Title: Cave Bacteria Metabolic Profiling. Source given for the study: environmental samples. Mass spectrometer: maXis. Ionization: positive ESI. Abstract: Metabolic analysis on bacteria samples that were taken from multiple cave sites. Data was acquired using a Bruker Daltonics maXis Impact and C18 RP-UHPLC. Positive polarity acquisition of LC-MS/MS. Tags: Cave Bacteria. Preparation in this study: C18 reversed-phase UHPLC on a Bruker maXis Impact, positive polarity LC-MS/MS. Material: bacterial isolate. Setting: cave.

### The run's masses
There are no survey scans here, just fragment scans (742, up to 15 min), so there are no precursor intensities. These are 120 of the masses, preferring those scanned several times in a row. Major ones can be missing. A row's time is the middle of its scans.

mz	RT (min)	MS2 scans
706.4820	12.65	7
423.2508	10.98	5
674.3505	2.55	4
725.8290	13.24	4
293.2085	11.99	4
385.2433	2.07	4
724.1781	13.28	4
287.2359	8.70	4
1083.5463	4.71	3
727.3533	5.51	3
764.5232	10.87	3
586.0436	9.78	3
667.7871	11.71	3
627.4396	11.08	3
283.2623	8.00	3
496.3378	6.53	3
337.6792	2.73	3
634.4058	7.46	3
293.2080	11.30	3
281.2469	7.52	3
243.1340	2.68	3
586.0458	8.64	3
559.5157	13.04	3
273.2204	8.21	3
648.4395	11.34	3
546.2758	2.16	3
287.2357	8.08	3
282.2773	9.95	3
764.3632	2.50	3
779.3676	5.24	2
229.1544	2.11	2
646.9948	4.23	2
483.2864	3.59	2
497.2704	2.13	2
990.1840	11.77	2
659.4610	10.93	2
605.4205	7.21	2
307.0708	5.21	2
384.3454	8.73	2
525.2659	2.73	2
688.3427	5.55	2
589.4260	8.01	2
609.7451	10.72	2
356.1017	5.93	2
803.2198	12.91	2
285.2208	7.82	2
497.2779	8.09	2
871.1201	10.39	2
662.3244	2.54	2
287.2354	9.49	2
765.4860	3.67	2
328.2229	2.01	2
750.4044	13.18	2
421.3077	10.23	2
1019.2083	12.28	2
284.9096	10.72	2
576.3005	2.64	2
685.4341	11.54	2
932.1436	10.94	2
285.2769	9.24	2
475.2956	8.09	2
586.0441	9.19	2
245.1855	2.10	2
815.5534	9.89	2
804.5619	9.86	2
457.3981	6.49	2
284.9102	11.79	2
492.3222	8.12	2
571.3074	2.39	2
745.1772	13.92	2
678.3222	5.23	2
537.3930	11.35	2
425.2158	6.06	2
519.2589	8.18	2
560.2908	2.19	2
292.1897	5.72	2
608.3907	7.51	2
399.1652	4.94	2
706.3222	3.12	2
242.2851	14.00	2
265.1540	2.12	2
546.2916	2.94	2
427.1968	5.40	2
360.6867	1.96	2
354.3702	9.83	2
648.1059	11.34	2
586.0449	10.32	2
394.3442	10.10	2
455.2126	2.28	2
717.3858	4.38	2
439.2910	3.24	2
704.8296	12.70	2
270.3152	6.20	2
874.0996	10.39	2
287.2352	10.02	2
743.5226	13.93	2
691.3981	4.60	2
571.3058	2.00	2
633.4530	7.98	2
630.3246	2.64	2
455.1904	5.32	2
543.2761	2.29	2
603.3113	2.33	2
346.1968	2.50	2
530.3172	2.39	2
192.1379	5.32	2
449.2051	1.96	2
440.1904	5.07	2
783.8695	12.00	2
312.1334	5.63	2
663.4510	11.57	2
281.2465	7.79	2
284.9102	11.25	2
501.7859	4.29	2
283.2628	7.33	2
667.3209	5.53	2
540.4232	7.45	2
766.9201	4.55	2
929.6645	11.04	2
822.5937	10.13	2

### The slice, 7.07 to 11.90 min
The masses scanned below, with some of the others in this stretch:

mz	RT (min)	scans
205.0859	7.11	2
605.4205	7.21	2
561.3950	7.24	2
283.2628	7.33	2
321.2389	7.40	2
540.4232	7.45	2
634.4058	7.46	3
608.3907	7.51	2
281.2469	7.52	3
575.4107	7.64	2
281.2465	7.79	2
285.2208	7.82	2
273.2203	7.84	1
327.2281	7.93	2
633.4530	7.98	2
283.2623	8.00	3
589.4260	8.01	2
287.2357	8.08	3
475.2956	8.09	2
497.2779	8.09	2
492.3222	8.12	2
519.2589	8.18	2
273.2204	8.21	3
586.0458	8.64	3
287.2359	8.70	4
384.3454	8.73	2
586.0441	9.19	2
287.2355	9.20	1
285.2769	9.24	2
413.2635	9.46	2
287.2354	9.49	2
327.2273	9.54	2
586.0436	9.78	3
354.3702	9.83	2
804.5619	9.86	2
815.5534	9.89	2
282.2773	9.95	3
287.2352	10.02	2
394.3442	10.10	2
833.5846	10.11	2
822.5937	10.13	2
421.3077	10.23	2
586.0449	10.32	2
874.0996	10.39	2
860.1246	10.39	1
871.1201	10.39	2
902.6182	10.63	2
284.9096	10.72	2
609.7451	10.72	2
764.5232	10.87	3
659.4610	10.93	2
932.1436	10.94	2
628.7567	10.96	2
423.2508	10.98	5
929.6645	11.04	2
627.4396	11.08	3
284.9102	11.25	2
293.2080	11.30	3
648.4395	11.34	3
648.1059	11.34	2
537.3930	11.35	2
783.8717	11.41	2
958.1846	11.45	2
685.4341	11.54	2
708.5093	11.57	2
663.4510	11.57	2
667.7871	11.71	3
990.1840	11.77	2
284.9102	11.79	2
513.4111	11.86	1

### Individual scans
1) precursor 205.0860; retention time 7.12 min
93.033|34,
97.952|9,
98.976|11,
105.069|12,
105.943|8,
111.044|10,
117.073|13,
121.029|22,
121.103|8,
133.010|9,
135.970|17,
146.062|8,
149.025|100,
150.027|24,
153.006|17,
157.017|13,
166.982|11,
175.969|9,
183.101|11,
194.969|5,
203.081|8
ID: Ion C12H13O3+, likely [M+H]+ of C12H12O3; structure open.
Peak assignments:
  m/z 93.033 C6H5O+ (C6H8O2 lost)
  m/z 105.069 C8H9+ (C4H4O3 lost)
  m/z 111.044 C6H7O2+ (C6H6O lost)
  m/z 121.029 C7H5O2+ (C5H8O lost)
  m/z 121.103 C9H13+ (C3O3 lost)
  m/z 149.025 C8H5O3+ (C4H8 lost)

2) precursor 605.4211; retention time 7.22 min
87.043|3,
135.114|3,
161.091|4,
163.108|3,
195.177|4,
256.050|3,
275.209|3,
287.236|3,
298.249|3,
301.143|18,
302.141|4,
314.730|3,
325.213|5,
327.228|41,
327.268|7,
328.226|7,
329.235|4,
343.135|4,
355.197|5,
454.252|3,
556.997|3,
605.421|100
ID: [M+Na]+ of C30H62O10; a weak lead is Polidocanol, CCCCCCCCCCCCOCCOCCOCCOCCOCCOCCOCCOCCOCCO or something close to it. This ion alone may not settle the call.
Peak assignments:
  m/z 87.043 C4H7O2+
  m/z 355.197 C15H31O9+
  m/z 605.421 C30H62NaO10+ precursor

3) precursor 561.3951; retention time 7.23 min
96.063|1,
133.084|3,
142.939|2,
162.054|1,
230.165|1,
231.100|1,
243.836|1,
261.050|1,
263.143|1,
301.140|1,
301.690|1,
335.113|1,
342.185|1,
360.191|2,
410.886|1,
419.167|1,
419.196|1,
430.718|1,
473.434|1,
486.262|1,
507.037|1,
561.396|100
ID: Tentative composition C28H58NaO9+. This ion alone may not settle the call.

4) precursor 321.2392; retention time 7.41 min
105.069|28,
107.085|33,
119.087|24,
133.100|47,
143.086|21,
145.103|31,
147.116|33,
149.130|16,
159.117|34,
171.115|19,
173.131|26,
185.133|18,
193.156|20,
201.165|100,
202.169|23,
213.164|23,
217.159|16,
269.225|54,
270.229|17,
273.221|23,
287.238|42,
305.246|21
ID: Tentative composition C20H33O3+.
Peak assignments:
  m/z 105.069 C8H9+
  m/z 107.085 C8H11+
  m/z 119.087 C9H11+
  m/z 133.100 C10H13+ (C10H20O3 lost)
  m/z 143.086 C11H11+
  m/z 145.103 C11H13+ (C9H20O3 lost)
  m/z 147.116 C11H15+ (C9H18O3 lost)
  m/z 159.117 C12H15+ (C8H18O3 lost)
  m/z 173.131 C13H17+ (C7H16O3 lost)
  m/z 201.165 C15H21+ (C5H12O3 lost)
  m/z 217.159 C15H21O+ (C5H12O2 lost)
  m/z 273.221 C19H29O+ (CH4O2 lost)

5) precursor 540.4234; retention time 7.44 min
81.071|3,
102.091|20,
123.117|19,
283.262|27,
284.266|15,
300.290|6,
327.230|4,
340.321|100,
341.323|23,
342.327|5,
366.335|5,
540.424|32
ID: Ion C31H58NO6+, likely [M+H]+ of C31H57NO6; structure open. Likely class: Fatty Acyls.
Peak assignments:
  m/z 102.091 C5H12NO+
  m/z 123.117 C9H15+
  m/z 283.262 C18H35O2+
  m/z 300.290 C18H38NO2+
  m/z 340.321 C21H42NO2+
  m/z 366.335 C23H44NO2+ (C8H14O4 lost)
  m/z 540.424 C31H58NO6+ precursor
Structure candidates for C31H57NO6 [M+H]+, most likely first:
  23% CCCCCCCCCCCCCCCC(=O)OCCN1C(C)(C)CC(OC(=O)CCC(=O)O)CC1(C)C (in silico)
  77% none of these

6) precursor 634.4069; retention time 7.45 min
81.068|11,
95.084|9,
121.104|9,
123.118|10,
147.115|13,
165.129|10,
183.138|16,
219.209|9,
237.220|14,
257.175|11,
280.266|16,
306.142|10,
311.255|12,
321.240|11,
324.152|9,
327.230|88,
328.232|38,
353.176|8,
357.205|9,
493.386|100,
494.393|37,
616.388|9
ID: Tentative composition C32H61NO9P+.
Peak assignments:
  m/z 95.084 C7H11+
  m/z 123.118 C9H15+
  m/z 147.115 C11H15+
  m/z 165.129 C11H17O+
  m/z 183.138 C11H19O2+
  m/z 219.209 C16H27+
  m/z 237.220 C16H29O+
  m/z 257.175 C14H25O4+
  m/z 280.266 C18H34NO+
  m/z 311.255 C19H35O3+
  m/z 321.240 C20H33O3+
  m/z 353.176 C15H30O7P+
  m/z 357.205 C15H34O7P+
  m/z 493.386 C30H53O5+ (C2H8NO4P lost)
  m/z 494.393 C26H57NO5P+ (C6H4O4 lost)

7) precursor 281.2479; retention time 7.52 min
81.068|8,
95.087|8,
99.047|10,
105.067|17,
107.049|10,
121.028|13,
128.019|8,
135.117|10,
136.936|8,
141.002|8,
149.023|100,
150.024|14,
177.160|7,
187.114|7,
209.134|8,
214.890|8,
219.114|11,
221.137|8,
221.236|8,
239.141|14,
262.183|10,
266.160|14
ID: Tentative composition C18H33O2+. A better scan would help confirm this. Some main peaks are unassigned, so the spectrum may be mixed.

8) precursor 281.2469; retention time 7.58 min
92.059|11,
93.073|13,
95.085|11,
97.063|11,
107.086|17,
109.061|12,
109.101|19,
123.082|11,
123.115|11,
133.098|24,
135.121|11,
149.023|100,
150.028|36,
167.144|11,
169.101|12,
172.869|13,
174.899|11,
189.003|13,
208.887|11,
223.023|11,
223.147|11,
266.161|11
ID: Tentative composition C18H33O2+. A better scan would help confirm this. Some main peaks are unassigned, so the spectrum may be mixed.

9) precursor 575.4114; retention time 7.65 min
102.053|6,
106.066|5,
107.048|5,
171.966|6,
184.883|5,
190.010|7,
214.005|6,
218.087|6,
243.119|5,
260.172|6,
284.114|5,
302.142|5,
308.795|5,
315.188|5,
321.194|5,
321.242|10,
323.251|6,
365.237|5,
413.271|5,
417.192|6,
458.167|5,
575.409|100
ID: Tentative composition C29H60NaO9+. This ion alone may not settle the call.

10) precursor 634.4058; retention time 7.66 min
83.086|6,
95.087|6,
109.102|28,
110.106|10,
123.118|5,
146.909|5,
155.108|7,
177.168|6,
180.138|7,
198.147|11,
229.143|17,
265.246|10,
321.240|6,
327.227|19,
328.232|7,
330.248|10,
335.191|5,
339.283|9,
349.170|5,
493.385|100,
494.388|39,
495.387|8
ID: Tentative composition C32H61NO9P+.
Peak assignments:
  m/z 83.086 C6H11+
  m/z 95.087 C7H11+
  m/z 109.102 C8H13+
  m/z 123.118 C9H15+
  m/z 155.108 C9H15O2+
  m/z 180.138 C11H18NO+
  m/z 198.147 C11H20NO2+
  m/z 229.143 C12H21O4+
  m/z 321.240 C20H33O3+
  m/z 493.385 C30H53O5+ (C2H8NO4P lost)

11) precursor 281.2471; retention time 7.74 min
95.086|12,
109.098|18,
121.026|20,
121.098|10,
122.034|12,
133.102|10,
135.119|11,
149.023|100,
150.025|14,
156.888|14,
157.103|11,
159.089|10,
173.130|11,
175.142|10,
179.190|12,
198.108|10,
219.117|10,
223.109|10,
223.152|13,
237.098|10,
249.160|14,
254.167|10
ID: Tentative composition C18H33O2+. A better scan would help confirm this. Some main peaks are unassigned, so the spectrum may be mixed.

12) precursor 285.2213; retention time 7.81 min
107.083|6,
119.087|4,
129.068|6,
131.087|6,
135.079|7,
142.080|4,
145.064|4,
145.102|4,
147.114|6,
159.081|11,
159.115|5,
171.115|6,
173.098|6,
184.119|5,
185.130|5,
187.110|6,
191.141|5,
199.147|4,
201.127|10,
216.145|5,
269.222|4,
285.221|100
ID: Tentative composition C20H29O+.

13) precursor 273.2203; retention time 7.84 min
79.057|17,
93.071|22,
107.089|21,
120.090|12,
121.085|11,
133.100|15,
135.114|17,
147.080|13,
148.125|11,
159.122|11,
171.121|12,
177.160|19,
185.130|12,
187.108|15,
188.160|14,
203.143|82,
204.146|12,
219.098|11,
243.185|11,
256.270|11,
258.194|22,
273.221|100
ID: Tentative composition C19H29O+.

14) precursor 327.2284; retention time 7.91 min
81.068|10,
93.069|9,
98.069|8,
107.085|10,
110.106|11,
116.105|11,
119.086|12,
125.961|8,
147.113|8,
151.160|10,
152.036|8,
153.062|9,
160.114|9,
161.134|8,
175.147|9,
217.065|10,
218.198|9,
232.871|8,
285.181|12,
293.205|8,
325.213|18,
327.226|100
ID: Ion formula C20H32NaO2+; adduct and structure open. This ion alone may not settle the call.

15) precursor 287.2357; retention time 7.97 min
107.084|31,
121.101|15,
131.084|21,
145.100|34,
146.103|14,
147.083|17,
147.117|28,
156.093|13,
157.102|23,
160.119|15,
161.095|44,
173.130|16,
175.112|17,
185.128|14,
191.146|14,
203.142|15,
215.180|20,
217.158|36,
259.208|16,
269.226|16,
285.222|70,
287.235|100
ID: Ion formula C20H31O+; adduct and structure open.
Peak assignments:
  m/z 121.101 C9H13+ (C11H18O lost)
  m/z 131.084 C10H11+ (C10H20O lost)
  m/z 145.100 C11H13+ (C9H18O lost)
  m/z 147.117 C11H15+ (C9H16O lost)
  m/z 157.102 C12H13+ (C8H18O lost)
  m/z 161.095 C11H13O+ (C9H18 lost)
  m/z 175.112 C12H15O+ (C8H16 lost)
  m/z 203.142 C14H19O+ (C6H12 lost)
  m/z 215.180 C16H23+ (C4H8O lost)
  m/z 217.158 C15H21O+ (C5H10 lost)
  m/z 259.208 C18H27O+ (C2H4 lost)
  m/z 269.226 C20H29+ (H2O lost)
  m/z 287.235 C20H31O+ precursor

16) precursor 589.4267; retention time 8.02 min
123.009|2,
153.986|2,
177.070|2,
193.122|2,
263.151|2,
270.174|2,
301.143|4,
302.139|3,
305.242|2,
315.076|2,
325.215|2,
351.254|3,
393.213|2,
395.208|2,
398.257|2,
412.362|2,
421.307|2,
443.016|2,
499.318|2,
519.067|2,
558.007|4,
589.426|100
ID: Tentative composition C30H62NaO9+. This ion alone may not settle the call.

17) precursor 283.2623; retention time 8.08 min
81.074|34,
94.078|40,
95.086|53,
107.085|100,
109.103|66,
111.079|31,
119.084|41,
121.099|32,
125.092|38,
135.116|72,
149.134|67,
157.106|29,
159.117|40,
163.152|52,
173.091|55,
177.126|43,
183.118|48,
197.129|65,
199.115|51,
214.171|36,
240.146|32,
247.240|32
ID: Tentative composition C18H35O2+. Some main peaks are unassigned, so the spectrum may be mixed.

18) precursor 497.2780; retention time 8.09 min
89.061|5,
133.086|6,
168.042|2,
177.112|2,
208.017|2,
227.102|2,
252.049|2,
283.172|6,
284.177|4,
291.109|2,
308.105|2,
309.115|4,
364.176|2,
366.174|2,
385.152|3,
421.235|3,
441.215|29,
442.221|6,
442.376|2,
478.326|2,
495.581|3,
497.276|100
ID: [M+Na]+ of C28H43O4P; best candidate, uncertain: bis(2,4-ditert-butylphenyl) hydrogen phosphate, CC(C)(C)c1ccc(OP(=O)(O)Oc2ccc(C(C)(C)C)cc2C(C)(C)C)c(C(C)(C)C)c1. Likely class: Organic phosphoric acids and derivatives. This ion alone may not settle the call.
Peak assignments:
  m/z 291.109 C14H21NaO3P+
  m/z 385.152 C20H27NaO4P+ (C8H16 lost)
  m/z 441.215 C24H35NaO4P+ (C4H8 lost)
  m/z 497.276 C28H43NaO4P+ precursor

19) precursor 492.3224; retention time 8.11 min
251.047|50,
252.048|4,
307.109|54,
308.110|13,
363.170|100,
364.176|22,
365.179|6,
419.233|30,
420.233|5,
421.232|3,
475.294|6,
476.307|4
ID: Elutes with scan 18, and the two masses fit one molecule, C28H43O4P, as [M+Na]+ there and [M+NH4]+ here. [M+NH4]+ of C28H43O4P; best candidate, uncertain: bis(2,4-ditert-butylphenyl) hydrogen phosphate, CC(C)(C)c1ccc(OP(=O)(O)Oc2ccc(C(C)(C)C)cc2C(C)(C)C)c(C(C)(C)C)c1. Likely class: Organic phosphoric acids and derivatives.
Peak assignments:
  m/z 307.109 C16H20O4P+ (C12H27N lost)
  m/z 363.170 C20H28O4P+ (C8H19N lost)
  m/z 419.233 C24H36O4P+ (C4H11N lost)
  m/z 420.233 C23H35NO4P+ (C5H12 lost)
  m/z 475.294 C28H44O4P+ (NH3 lost)
Structure candidates for C28H43O4P [M+NH4]+, most likely first:
  62% bis(2,4-ditert-butylphenyl) hydrogen phosphate, CC(C)(C)c1ccc(OP(=O)(O)Oc2ccc(C(C)(C)C)cc2C(C)(C)C)c(C(C)(C)C)c1
  4% bis(2,6-ditert-butylphenyl) hydrogen phosphate, CC(C)(C)c1cccc(C(C)(C)C)c1OP(=O)(O)Oc1c(C(C)(C)C)cccc1C(C)(C)C
  3% bis(3,5-ditert-butylphenyl) hydrogen phosphate, CC(C)(C)c1cc(OP(=O)(O)Oc2cc(C(C)(C)C)cc(C(C)(C)C)c2)cc(C(C)(C)C)c1
  31% none of these

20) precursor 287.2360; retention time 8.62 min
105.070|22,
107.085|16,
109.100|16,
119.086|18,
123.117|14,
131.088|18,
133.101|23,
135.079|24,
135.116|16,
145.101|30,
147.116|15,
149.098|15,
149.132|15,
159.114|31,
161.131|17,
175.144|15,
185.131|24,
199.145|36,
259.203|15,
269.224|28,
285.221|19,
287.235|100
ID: Ion formula C20H31O+; adduct and structure open.
Peak assignments:
  m/z 105.070 C8H9+ (C12H22O lost)
  m/z 107.085 C8H11+ (C12H20O lost)
  m/z 109.100 C8H13+ (C12H18O lost)
  m/z 119.086 C9H11+ (C11H20O lost)
  m/z 123.117 C9H15+ (C11H16O lost)
  m/z 133.101 C10H13+ (C10H18O lost)
  m/z 135.079 C9H11O+ (C11H20 lost)
  m/z 135.116 C10H15+ (C10H16O lost)
  m/z 145.101 C11H13+ (C9H18O lost)
  m/z 147.116 C11H15+ (C9H16O lost)
  m/z 149.098 C10H13O+ (C10H18 lost)
  m/z 149.132 C11H17+ (C9H14O lost)
  m/z 161.131 C12H17+ (C8H14O lost)
  m/z 185.131 C14H17+ (C6H14O lost)
  m/z 259.203 C18H27O+ (C2H4 lost)
  m/z 269.224 C20H29+ (H2O lost)
  m/z 287.235 C20H31O+ precursor

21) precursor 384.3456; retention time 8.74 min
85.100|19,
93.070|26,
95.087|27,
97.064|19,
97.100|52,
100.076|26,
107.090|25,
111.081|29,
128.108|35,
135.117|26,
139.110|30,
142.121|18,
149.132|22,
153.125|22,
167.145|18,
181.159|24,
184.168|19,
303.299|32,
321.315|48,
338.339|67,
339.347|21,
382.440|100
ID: Tentative composition C23H46NO3+.
Peak assignments:
  m/z 85.100 C6H13+
  m/z 93.070 C7H9+
  m/z 95.087 C7H11+
  m/z 97.064 C6H9O+
  m/z 97.100 C7H13+
  m/z 100.076 C5H10NO+
  m/z 111.081 C7H11O+
  m/z 128.108 C7H14NO+
  m/z 135.117 C10H15+
  m/z 139.110 C9H15O+
  m/z 142.121 C8H16NO+
  m/z 149.132 C11H17+
  m/z 167.145 C11H19O+
  m/z 181.159 C12H21O+
  m/z 184.168 C11H22NO+
  m/z 321.315 C22H41O+ (CH5NO2 lost)
  m/z 338.339 C22H44NO+ (CH2O2 lost)

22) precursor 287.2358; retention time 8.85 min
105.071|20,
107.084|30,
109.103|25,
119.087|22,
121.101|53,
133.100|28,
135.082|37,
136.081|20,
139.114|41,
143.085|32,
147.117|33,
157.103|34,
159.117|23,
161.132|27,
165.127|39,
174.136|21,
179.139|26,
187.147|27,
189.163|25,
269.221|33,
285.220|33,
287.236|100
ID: Ion C20H31O+, likely [M+H]+ of C20H30O; structure open.
Peak assignments:
  m/z 105.071 C8H9+ (C12H22O lost)
  m/z 107.084 C8H11+ (C12H20O lost)
  m/z 119.087 C9H11+ (C11H20O lost)
  m/z 121.101 C9H13+ (C11H18O lost)
  m/z 133.100 C10H13+ (C10H18O lost)
  m/z 135.082 C9H11O+ (C11H20 lost)
  m/z 143.085 C11H11+ (C9H20O lost)
  m/z 147.117 C11H15+ (C9H16O lost)
  m/z 157.103 C12H13+ (C8H18O lost)
  m/z 159.117 C12H15+ (C8H16O lost)
  m/z 161.132 C12H17+ (C8H14O lost)
  m/z 165.127 C11H17O+ (C9H14 lost)
  m/z 187.147 C14H19+ (C6H12O lost)
  m/z 189.163 C14H21+ (C6H10O lost)
  m/z 287.236 C20H31O+ precursor

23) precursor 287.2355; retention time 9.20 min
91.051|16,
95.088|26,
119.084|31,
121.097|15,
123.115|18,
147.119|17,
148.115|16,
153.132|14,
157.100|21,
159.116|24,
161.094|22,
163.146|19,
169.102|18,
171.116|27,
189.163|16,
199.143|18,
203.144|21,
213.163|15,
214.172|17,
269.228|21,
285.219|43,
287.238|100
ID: Ion formula C20H31O+; adduct and structure open.
Peak assignments:
  m/z 119.084 C9H11+ (C11H20O lost)
  m/z 147.119 C11H15+ (C9H16O lost)
  m/z 157.100 C12H13+ (C8H18O lost)
  m/z 159.116 C12H15+ (C8H16O lost)
  m/z 161.094 C11H13O+ (C9H18 lost)
  m/z 171.116 C13H15+ (C7H16O lost)
  m/z 189.163 C14H21+ (C6H10O lost)
  m/z 203.144 C14H19O+ (C6H12 lost)
  m/z 213.163 C16H21+ (C4H10O lost)
  m/z 269.228 C20H29+ (H2O lost)
  m/z 287.238 C20H31O+ precursor

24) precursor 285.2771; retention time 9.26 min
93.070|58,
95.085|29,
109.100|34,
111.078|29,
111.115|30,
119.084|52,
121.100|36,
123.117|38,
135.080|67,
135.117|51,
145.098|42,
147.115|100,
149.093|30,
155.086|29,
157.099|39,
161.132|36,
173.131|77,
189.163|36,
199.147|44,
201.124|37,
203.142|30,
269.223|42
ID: Tentative composition C18H37O2+. A better scan would help confirm this. Some main peaks are unassigned, so the spectrum may be mixed.

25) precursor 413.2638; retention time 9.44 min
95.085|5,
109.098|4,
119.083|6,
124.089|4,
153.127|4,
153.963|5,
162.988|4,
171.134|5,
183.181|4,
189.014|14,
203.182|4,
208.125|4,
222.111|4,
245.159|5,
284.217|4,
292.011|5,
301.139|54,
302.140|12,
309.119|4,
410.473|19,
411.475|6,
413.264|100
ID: [M+Na]+ of C24H38O4; a weak lead is Dioctyl Phthalate, CCCCCCCCOC(=O)c1ccccc1C(=O)OCCCCCCCC or something close to it. Likely class: Benzene and substituted derivatives.
Peak assignments:
  m/z 95.085 C7H11+
  m/z 189.014 C8H6NaO4+
  m/z 301.139 C16H22NaO4+ (C8H16 lost)
  m/z 413.264 C24H38NaO4+ precursor

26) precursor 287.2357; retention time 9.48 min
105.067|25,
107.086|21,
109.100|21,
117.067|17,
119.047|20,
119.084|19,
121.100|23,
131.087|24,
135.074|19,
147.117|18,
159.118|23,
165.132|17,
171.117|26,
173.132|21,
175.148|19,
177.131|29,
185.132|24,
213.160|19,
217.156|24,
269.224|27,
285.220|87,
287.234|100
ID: Ion formula C20H31O+; adduct and structure open.
Peak assignments:
  m/z 107.086 C8H11+ (C12H20O lost)
  m/z 109.100 C8H13+ (C12H18O lost)
  m/z 119.047 C8H7O+ (C12H24 lost)
  m/z 119.084 C9H11+ (C11H20O lost)
  m/z 121.100 C9H13+ (C11H18O lost)
  m/z 131.087 C10H11+ (C10H20O lost)
  m/z 147.117 C11H15+ (C9H16O lost)
  m/z 159.118 C12H15+ (C8H16O lost)
  m/z 171.117 C13H15+ (C7H16O lost)
  m/z 173.132 C13H17+ (C7H14O lost)
  m/z 175.148 C13H19+ (C7H12O lost)
  m/z 185.132 C14H17+ (C6H14O lost)
  m/z 269.224 C20H29+ (H2O lost)
  m/z 287.234 C20H31O+ precursor

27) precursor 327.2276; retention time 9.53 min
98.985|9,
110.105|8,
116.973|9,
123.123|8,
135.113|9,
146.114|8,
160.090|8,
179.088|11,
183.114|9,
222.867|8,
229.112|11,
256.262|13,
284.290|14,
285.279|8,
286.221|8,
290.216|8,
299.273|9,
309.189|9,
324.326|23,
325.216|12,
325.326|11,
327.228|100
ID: Ion formula C20H32NaO2+; adduct and structure open. This ion alone may not settle the call.

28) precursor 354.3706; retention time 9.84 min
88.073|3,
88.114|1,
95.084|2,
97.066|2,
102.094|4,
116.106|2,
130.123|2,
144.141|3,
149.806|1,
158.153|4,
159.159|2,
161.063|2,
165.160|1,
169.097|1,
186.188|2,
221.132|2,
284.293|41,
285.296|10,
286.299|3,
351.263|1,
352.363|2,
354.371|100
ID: Likely amylamine-C18:0, CCCCCCCCCCCCCCCCCC(=O)NCCCCC or a close isomer (C23H47NO, [M+H]+).
Peak assignments:
  m/z 95.084 C7H11+
  m/z 97.066 C6H9O+
  m/z 116.106 C6H14NO+
  m/z 130.123 C7H16NO+
  m/z 158.153 C9H20NO+ (C14H28 lost)
  m/z 284.293 C18H38NO+ (C5H10 lost)
  m/z 354.371 C23H48NO+ precursor
Structure candidates for C23H47NO [M+H]+, most likely first:
  18% amylamine-C18:0, CCCCCCCCCCCCCCCCCC(=O)NCCCCC
  9% N-(3-methylbutyl)octadecanamide, CCCCCCCCCCCCCCCCCC(=O)NCCC(C)C
  73% none of these

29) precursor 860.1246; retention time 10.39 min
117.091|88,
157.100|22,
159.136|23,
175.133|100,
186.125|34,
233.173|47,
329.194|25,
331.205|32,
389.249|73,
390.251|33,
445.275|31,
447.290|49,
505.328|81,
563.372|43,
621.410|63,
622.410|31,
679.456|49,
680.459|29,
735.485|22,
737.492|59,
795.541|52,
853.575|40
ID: Unknown.

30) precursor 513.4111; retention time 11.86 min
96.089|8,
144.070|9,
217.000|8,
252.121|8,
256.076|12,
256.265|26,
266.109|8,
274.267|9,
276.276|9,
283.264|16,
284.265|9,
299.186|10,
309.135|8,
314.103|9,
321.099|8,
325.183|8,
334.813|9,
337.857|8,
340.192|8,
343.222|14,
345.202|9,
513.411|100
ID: Unknown.

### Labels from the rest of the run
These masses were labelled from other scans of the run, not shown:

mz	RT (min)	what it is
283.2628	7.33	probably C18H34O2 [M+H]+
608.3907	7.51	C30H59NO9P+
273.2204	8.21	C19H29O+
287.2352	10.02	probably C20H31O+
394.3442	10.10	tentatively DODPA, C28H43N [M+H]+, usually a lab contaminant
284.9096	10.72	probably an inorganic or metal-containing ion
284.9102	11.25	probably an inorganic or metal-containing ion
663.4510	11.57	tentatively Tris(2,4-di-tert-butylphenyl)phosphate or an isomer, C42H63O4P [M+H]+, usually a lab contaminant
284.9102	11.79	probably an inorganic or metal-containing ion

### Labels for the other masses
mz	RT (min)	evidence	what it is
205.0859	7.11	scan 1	probably C12H12O3 [M+H]+
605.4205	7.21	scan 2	tentatively Polidocanol or an isomer, C30H62O10 [M+Na]+, usually a lab contaminant
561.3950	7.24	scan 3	tentatively C28H58NaO9+
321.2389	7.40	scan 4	tentatively C20H33O3+
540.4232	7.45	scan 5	probably C31H57NO6 [M+H]+
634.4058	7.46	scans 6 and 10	tentatively C32H61NO9P+
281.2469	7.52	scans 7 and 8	tentatively C18H33O2+ (the spectrum may be mixed)
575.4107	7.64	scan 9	tentatively C29H60NaO9+
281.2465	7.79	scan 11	tentatively C18H33O2+ (the spectrum may be mixed)
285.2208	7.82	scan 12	tentatively C20H29O+
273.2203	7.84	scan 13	tentatively C19H29O+
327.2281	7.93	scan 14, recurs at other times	probably C20H32NaO2+ (perhaps background, or a peak's tail)
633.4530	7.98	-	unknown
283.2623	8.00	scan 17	tentatively C18H35O2+ (the spectrum may be mixed)
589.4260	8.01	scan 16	tentatively C30H62NaO9+
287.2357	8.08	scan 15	C20H31O+
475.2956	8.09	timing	probably [M+H]+ of the molecule that gives 492.3222 (C28H43O4P), usually a lab contaminant
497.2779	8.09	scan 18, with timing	probably [M+Na]+ of the molecule that gives 492.3222 (C28H43O4P), usually a lab contaminant
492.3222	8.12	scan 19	tentatively bis(2,4-ditert-butylphenyl) hydrogen phosphate, C28H43O4P [M+NH4]+, usually a lab contaminant
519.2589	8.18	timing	probably [M+2Na-H]+ of the molecule that gives 492.3222 (C28H43O4P), usually a lab contaminant
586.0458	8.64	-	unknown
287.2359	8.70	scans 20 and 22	probably C20H30O [M+H]+
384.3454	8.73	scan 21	tentatively C23H46NO3+
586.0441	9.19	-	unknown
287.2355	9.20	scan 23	C20H31O+
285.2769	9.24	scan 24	tentatively C18H37O2+ (the spectrum may be mixed)
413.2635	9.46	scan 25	tentatively Dioctyl Phthalate or an isomer, C24H38O4 [M+Na]+, usually a lab contaminant
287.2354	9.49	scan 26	C20H31O+
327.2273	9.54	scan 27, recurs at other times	probably C20H32NaO2+ (perhaps background, or a peak's tail)
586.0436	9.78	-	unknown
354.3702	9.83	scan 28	likely amylamine-C18:0 or an isomer, C23H47NO [M+H]+
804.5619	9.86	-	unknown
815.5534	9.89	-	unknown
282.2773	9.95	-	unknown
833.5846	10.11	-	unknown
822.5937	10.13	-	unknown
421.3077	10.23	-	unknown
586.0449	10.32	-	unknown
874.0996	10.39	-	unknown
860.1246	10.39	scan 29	unknown
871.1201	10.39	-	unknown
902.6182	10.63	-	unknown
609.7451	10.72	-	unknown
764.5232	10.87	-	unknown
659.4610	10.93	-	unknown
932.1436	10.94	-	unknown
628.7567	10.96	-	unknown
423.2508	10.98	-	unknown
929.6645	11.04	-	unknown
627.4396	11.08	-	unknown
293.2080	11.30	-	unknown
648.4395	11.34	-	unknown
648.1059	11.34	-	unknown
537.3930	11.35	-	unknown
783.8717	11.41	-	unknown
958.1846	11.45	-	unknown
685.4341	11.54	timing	probably [M+Na]+ of the molecule that gives 663.4510 (tentatively Tris(2,4-di-tert-butylphenyl)phosphate or an isomer), usually a lab contaminant
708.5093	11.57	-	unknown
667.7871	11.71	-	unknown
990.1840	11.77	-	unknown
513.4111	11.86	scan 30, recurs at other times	unknown (perhaps background, or a peak's tail)

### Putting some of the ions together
- At 8.12 min, 4 masses probably come from one molecule, tentatively bis(2,4-ditert-butylphenyl) hydrogen phosphate (C28H43O4P), usually a lab contaminant: 492.3222 [M+NH4]+, 475.2956 [M+H]+, 497.2779 [M+Na]+ and 519.2589 [M+2Na-H]+.
- At 11.57 min, 2 masses probably come from one molecule, tentatively Tris(2,4-di-tert-butylphenyl)phosphate or an isomer (C42H63O4P), usually a lab contaminant: 663.4510 [M+H]+ and 685.4341 [M+Na]+.